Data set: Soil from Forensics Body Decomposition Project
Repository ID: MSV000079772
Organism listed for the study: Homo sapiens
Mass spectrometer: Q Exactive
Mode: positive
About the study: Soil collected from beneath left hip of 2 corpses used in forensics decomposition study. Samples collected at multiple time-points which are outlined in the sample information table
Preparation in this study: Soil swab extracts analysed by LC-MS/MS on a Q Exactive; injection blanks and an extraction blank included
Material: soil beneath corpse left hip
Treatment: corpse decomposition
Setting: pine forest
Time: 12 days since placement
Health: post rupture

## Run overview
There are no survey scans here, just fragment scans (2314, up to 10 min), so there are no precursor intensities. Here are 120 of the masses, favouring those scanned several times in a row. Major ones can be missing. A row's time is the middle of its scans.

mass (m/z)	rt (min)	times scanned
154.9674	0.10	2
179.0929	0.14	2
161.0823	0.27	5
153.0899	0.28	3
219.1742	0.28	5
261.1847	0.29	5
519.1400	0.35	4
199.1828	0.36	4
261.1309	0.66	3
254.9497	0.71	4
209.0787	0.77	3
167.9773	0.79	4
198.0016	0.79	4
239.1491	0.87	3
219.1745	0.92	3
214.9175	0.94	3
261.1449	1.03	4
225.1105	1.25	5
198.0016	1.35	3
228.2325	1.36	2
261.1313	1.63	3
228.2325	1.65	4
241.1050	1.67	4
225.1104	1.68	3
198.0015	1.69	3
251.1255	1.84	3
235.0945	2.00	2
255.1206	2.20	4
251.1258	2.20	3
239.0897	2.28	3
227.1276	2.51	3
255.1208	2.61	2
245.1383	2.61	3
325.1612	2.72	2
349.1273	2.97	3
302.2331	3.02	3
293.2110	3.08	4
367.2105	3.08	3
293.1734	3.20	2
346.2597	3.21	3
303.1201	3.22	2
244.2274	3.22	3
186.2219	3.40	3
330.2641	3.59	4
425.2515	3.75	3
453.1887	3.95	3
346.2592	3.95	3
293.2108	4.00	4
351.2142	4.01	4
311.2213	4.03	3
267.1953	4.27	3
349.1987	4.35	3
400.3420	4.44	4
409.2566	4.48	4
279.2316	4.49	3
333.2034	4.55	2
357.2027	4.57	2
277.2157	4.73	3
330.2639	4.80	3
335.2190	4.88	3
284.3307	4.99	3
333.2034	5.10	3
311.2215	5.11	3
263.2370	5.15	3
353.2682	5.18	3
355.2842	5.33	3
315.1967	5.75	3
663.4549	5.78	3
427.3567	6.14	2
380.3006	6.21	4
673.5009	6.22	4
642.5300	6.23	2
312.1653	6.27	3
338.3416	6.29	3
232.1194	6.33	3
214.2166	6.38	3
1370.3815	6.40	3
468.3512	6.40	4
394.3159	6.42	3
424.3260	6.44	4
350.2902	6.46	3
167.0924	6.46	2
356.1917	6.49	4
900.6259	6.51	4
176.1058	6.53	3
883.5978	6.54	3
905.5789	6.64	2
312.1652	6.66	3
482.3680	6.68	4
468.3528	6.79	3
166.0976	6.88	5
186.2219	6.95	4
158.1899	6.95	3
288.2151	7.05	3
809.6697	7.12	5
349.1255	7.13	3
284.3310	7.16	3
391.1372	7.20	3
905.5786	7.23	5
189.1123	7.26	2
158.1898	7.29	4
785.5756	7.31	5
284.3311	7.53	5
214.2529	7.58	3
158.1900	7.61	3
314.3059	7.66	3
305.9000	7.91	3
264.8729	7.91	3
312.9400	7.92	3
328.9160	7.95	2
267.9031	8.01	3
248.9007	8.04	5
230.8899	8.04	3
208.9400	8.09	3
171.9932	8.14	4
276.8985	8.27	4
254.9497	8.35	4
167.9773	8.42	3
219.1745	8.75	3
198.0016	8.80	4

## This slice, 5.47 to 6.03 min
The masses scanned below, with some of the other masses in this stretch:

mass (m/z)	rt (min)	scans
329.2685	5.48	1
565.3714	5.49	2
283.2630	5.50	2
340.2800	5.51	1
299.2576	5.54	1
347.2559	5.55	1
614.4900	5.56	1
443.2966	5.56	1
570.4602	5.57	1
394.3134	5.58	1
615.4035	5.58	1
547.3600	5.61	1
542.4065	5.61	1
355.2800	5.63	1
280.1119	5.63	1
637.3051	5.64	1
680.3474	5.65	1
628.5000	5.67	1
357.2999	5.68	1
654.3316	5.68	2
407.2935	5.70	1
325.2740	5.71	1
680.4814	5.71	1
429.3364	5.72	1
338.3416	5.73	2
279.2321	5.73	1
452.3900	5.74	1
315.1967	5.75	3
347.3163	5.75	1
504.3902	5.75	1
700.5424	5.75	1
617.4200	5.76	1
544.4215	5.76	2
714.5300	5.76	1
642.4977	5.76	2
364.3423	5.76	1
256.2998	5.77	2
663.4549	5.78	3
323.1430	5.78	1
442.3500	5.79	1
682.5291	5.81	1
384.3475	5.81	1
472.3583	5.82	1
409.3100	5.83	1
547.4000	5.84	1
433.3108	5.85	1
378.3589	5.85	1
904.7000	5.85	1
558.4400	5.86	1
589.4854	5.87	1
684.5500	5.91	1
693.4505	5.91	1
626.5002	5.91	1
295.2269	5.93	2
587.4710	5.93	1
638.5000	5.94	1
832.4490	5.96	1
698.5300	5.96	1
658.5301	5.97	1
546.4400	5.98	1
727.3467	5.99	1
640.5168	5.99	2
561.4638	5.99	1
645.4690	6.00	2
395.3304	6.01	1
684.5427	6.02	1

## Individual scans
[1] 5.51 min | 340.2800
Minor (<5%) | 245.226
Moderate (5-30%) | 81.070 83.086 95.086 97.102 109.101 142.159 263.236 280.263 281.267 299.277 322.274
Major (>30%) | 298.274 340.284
Small ions: 142.159 C9H20N+, 109.101 C8H13+, 97.102 C7H13+, 95.086 C7H11+, 83.086 C6H11+, 81.070 C6H9+.

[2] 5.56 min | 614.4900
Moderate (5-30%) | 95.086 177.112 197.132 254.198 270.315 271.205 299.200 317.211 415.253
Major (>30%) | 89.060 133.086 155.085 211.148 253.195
Small ions: 155.085 C12H11+, 95.086 C7H11+, 89.060 C4H9O2+. Possible markers: 89.060 (polyethylene glycol unit).

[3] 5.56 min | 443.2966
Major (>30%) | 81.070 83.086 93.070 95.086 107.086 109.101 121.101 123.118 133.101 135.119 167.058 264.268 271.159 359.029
Small ions: 133.101 C10H13+, 109.101 C8H13+, 107.086 C8H11+, 95.086 C7H11+, 93.070 C7H9+, 83.086 C6H11+, 81.070 C6H9+.

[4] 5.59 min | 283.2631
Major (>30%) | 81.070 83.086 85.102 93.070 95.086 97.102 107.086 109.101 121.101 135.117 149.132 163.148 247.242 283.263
C18H34O2, [M+H]+: FA 18:1 or an isomer (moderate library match). (fatty acid).
Fragment ions:
  81.070 C6H9+
  83.086 C6H11+
  85.102 C6H13+
  93.070 C7H9+
  95.086 C7H11+
  97.102 C7H13+
  107.086 C8H11+
  109.101 C8H13+
  135.117 C10H15+
  149.132 C11H17+
  247.242 C18H31+
  283.263 C18H35O2+ precursor

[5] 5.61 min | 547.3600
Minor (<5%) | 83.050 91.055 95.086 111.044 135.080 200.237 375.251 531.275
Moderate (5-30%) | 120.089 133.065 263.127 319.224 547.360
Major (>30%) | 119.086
C30H52NaO7+; most likely C30H52O7 as [M+Na]+. No structure assigned. This scan alone may not settle the call.
Fragment ions:
  119.086 C9H11+
  133.065 C9H9O+
  319.224 C18H32NaO3+
  547.360 C30H52NaO7+ precursor

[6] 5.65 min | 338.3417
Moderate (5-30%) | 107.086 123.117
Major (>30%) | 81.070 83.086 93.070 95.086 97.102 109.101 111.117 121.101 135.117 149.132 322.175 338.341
Composition C22H44NO+; not identified further. Class: Fatty Acyls.
Fragment ions:
  81.070 C6H9+
  83.086 C6H11+
  93.070 C7H9+
  95.086 C7H11+
  97.102 C7H13+
  107.086 C8H11+
  109.101 C8H13+
  111.117 C8H15+
  123.117 C9H15+
  135.117 C10H15+
  149.132 C11H17+
  338.341 C22H44NO+ precursor

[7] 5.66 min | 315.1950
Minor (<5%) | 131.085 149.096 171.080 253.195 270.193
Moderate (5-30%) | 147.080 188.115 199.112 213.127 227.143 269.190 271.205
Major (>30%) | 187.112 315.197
Neutral formula C20H26O3 ([M+H]+); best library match 1,4a-dimethyl-9-oxo-7-propan-2-yl-3,4,10,10a-tetrahydro-2H-phenanthrene-1-carboxylic acid, SMILES CC(C)c1ccc2c(c1)C(=O)CC1C(C)(C(=O)O)CCCC21C. Compound class: Lipids and lipid-like molecules > Prenol lipids.
Fragment ions:
  131.085 C10H11+
  147.080 C10H11O+
  171.080 C12H11O+
  187.112 C13H15O+
  199.112 C14H15O+
  213.127 C15H17O+
  227.143 C16H19O+
  253.195 C19H25+
  269.190 C19H25O+
  271.205 C19H27O+
  315.197 C20H27O3+ precursor

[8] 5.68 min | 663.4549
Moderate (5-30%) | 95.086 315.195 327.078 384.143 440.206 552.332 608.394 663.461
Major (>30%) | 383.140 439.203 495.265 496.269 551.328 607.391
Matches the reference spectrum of Tris(2,4-di-tert-butylphenyl)phosphate. Formula C42H63O4P, ion [M+H]+, structure CC(C)(C)c1ccc(OP(=O)(Oc2ccc(C(C)(C)C)cc2C(C)(C)C)Oc2ccc(C(C)(C)C)cc2C(C)(C)C)c(C(C)(C)C)c1. (Organic acids and derivatives > Organic phosphoric acids and derivatives).
Fragment ions:
  327.078 C18H16O4P+
  383.140 C22H24O4P+
  439.203 C26H32O4P+
  495.265 C30H40O4P+
  551.328 C34H48O4P+
  607.391 C38H56O4P+
  663.461 C42H64O4P+ precursor

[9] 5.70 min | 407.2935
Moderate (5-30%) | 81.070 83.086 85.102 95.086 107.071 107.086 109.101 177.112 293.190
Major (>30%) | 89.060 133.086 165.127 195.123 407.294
Small ions: 109.101 C8H13+, 107.086 C8H11+, 107.071 C4H11O3+, 95.086 C7H11+, 89.060 C4H9O2+, 85.102 C6H13+, 83.086 C6H11+, 81.070 C6H9+. Possible markers: 89.060 (polyethylene glycol unit).

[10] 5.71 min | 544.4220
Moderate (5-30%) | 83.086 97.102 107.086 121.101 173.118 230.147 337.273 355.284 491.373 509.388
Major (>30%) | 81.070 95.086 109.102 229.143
Ion formula probably C30H58NO7+.
Fragment ions:
  81.070 C6H9+
  83.086 C6H11+
  95.086 C7H11+
  97.102 C7H13+
  107.086 C8H11+
  109.102 C8H13+
  173.118 C9H17O3+
  229.143 C12H21O4+
  337.273 C21H37O3+
  355.284 C21H39O4+
  491.373 C30H51O5+
  509.388 C30H53O6+

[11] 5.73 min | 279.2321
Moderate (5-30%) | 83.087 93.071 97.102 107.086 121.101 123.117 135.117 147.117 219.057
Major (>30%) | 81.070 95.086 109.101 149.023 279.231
Composition C18H31O2+; not identified further. Class: Fatty Acyls. Possibly formed in the source.
Fragment ions:
  81.070 C6H9+
  95.086 C7H11+
  97.102 C7H13+
  107.086 C8H11+
  109.101 C8H13+
  123.117 C9H15+
  135.117 C10H15+
  147.117 C11H15+
  279.231 C18H31O2+ precursor

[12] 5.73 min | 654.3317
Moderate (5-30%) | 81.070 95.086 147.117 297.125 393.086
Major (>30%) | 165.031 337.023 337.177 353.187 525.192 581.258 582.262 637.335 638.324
Ion formula probably C33H54NO8P2+. This scan alone may not settle the call.

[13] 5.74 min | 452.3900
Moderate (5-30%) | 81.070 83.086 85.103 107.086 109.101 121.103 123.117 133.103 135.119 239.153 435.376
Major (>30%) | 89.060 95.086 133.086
Small ions: 123.117 C9H15+, 109.101 C8H13+, 107.086 C8H11+, 95.086 C7H11+, 89.060 C4H9O2+, 83.086 C6H11+, 81.070 C6H9+. Possible markers: 89.060 (polyethylene glycol unit).

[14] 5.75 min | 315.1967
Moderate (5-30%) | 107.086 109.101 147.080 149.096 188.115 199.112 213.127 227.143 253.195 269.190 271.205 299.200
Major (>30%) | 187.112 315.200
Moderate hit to 1,4a-dimethyl-9-oxo-7-propan-2-yl-3,4,10,10a-tetrahydro-2H-phenanthrene-1-carboxylic acid, CC(C)c1ccc2c(c1)C(=O)CC1C(C)(C(=O)O)CCCC21C; C20H26O3 as [M+H]+. The formula is firmer than the structure. Class: Lipids and lipid-like molecules > Prenol lipids.
Fragment ions:
  107.086 C8H11+
  147.080 C10H11O+
  187.112 C13H15O+
  199.112 C14H15O+
  213.127 C15H17O+
  227.143 C16H19O+
  253.195 C19H25+
  269.190 C19H25O+
  271.205 C19H27O+

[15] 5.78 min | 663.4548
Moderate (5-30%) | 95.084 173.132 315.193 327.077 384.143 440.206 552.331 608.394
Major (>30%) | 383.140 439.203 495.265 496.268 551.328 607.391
Putatively Tris(2,4-di-tert-butylphenyl)phosphate (C42H63O4P, [M+H]+): CC(C)(C)c1ccc(OP(=O)(Oc2ccc(C(C)(C)C)cc2C(C)(C)C)Oc2ccc(C(C)(C)C)cc2C(C)(C)C)c(C(C)(C)C)c1. Belongs to Organic acids and derivatives > Organic phosphoric acids and derivatives.
Fragment ions:
  327.077 C18H16O4P+
  383.140 C22H24O4P+
  439.203 C26H32O4P+
  495.265 C30H40O4P+
  551.328 C34H48O4P+
  607.391 C38H56O4P+

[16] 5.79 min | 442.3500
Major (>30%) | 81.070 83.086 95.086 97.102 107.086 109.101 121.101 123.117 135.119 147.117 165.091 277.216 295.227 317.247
Small ions: 147.117 C11H15+, 123.117 C9H15+, 109.101 C8H13+, 107.086 C8H11+, 97.102 C7H13+, 95.086 C7H11+, 83.086 C6H11+, 81.070 C6H9+. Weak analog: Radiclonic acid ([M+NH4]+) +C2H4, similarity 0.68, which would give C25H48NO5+.

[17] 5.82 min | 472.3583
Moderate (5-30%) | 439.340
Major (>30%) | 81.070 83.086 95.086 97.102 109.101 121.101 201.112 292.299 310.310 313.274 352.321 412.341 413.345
Small ions: 109.101 C8H13+, 97.102 C7H13+, 95.086 C7H11+, 83.086 C6H11+, 81.070 C6H9+.

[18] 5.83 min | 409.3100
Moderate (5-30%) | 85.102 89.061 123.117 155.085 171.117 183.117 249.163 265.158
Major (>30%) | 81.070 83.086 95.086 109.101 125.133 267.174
Small ions: 171.117 C13H15+, 155.085 C12H11+, 125.133 C9H17+, 123.117 C9H15+, 109.101 C8H13+, 95.086 C7H11+, 85.102 C6H13+, 83.086 C6H11+, 81.070 C6H9+.

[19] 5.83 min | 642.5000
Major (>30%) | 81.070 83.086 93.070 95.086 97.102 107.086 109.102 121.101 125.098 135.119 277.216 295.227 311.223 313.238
Small ions: 109.102 C8H13+, 107.086 C8H11+, 97.102 C7H13+, 95.086 C7H11+, 93.070 C7H9+, 83.086 C6H11+, 81.070 C6H9+.

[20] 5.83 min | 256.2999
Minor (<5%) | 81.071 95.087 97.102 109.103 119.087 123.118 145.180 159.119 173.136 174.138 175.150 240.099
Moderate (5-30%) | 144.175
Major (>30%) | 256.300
Composition C17H38N+; not identified further.

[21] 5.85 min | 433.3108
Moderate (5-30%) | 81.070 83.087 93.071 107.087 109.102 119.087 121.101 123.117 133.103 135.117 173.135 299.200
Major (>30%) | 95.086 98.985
Ion formula probably C30H41O2+. This ion alone may not settle the call. Much of the strong signal is not assigned to this ion.

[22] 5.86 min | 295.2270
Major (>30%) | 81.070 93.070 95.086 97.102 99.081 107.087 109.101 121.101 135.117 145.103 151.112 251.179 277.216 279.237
[M+H]+ of C18H30O3. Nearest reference: FA 18:3;O; the fit is partial. The places of the oxygens and of any double bond are not determined. Compound class: fatty acid.
Fragment ions:
  81.070 C6H9+
  93.070 C7H9+
  95.086 C7H11+
  97.102 C7H13+
  99.081 C6H11O+
  109.101 C8H13+
  135.117 C10H15+
  151.112 C10H15O+
  277.216 C18H29O2+

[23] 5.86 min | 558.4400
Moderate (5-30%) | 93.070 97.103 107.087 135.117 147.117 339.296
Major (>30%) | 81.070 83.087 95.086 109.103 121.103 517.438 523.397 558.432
Small ions: 147.117 C11H15+, 135.117 C10H15+, 95.086 C7H11+, 93.070 C7H9+, 81.070 C6H9+.

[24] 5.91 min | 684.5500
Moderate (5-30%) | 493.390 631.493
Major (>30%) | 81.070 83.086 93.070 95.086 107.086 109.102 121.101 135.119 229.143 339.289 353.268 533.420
Small ions: 109.102 C8H13+, 107.086 C8H11+, 95.086 C7H11+, 93.070 C7H9+, 83.086 C6H11+, 81.070 C6H9+.

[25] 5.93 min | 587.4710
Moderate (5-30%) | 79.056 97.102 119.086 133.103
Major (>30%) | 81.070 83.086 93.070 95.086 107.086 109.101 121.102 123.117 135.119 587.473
Small ions: 123.117 C9H15+, 119.086 C9H11+, 109.101 C8H13+, 107.086 C8H11+, 97.102 C7H13+, 95.086 C7H11+, 93.070 C7H9+, 83.086 C6H11+, 81.070 C6H9+.

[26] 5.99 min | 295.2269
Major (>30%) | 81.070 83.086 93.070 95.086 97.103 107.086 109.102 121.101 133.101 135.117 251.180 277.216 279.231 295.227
Composition C18H31O3+; not identified further.
Fragment ions:
  81.070 C6H9+
  83.086 C6H11+
  93.070 C7H9+
  95.086 C7H11+
  107.086 C8H11+
  109.102 C8H13+
  133.101 C10H13+
  135.117 C10H15+
  277.216 C18H29O2+
  295.227 C18H31O3+ precursor

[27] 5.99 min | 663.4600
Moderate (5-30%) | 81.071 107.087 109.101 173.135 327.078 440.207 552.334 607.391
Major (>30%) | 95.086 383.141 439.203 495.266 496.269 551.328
Small ions: 109.101 C8H13+, 95.086 C7H11+, 81.071 C6H9+.

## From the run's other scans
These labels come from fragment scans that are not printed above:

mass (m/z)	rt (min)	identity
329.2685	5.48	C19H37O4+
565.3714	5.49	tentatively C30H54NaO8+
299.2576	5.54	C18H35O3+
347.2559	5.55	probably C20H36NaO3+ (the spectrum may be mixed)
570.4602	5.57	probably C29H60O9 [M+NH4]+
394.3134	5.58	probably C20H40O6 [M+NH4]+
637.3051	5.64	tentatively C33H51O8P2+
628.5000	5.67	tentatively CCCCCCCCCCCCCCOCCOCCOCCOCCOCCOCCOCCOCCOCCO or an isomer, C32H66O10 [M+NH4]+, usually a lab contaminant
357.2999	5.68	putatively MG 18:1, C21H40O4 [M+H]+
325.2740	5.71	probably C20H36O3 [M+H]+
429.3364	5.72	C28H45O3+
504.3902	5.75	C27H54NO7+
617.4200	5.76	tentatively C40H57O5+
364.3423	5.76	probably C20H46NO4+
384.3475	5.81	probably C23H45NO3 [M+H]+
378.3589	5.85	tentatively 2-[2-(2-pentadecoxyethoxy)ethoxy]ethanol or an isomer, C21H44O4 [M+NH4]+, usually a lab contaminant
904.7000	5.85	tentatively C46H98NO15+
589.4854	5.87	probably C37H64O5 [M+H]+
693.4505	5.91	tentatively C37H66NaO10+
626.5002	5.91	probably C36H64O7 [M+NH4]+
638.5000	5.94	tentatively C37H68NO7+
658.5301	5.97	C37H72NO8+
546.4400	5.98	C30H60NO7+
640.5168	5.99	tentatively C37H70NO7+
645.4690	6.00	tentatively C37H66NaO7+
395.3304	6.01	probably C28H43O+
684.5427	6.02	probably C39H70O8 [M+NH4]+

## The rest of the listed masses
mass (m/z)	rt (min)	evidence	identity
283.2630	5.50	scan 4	tentatively FA 18:1 or an isomer, C18H34O2 [M+H]+
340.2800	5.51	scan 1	unknown
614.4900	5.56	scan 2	unknown
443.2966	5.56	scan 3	unknown
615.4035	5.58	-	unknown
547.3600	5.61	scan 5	probably C30H52O7 [M+Na]+
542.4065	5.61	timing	probably [M+NH4]+ of the molecule that gives 547.3600 (C30H52O7)
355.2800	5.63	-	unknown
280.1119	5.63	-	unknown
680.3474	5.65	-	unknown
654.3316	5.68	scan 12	tentatively C33H54NO8P2+
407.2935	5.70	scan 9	unknown
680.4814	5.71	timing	probably [M+NH4]+ of the molecule that gives 663.4549 (putatively Tris(2,4-di-tert-butylphenyl)phosphate), usually a lab contaminant
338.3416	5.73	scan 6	C22H44NO+
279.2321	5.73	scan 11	C18H31O2+
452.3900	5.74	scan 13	unknown
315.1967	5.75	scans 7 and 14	putatively 1,4a-dimethyl-9-oxo-7-propan-2-yl-3,4,10,10a-tetrahydro-2H-phenanthrene-1-carboxylic acid, C20H26O3 [M+H]+
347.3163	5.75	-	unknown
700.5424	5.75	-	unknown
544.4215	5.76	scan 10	tentatively C30H58NO7+
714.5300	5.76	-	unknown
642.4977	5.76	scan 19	unknown
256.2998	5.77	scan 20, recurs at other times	probably C17H38N+ (perhaps background, or a peak's tail)
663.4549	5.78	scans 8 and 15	putatively Tris(2,4-di-tert-butylphenyl)phosphate, C42H63O4P [M+H]+, usually a lab contaminant
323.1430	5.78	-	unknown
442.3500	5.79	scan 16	unknown
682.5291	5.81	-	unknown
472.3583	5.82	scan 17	unknown
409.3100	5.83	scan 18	unknown
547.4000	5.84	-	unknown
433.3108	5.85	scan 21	tentatively C30H41O2+ (the spectrum may be mixed)
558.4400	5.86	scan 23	unknown
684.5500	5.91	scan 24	unknown
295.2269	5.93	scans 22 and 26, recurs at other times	tentatively FA 18:3;O or an isomer, C18H30O3 [M+H]+ (perhaps background, or a peak's tail)
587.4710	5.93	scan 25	unknown
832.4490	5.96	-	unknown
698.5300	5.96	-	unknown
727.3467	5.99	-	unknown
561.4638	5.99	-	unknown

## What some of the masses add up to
- At 5.61 min, 2 masses probably come from one molecule, C30H52O7: 547.3600 [M+Na]+ and 542.4065 [M+NH4]+.
- At 5.78 min, 2 masses probably come from one molecule, putatively Tris(2,4-di-tert-butylphenyl)phosphate (C42H63O4P), usually a lab contaminant: 663.4549 [M+H]+ and 680.4814 [M+NH4]+.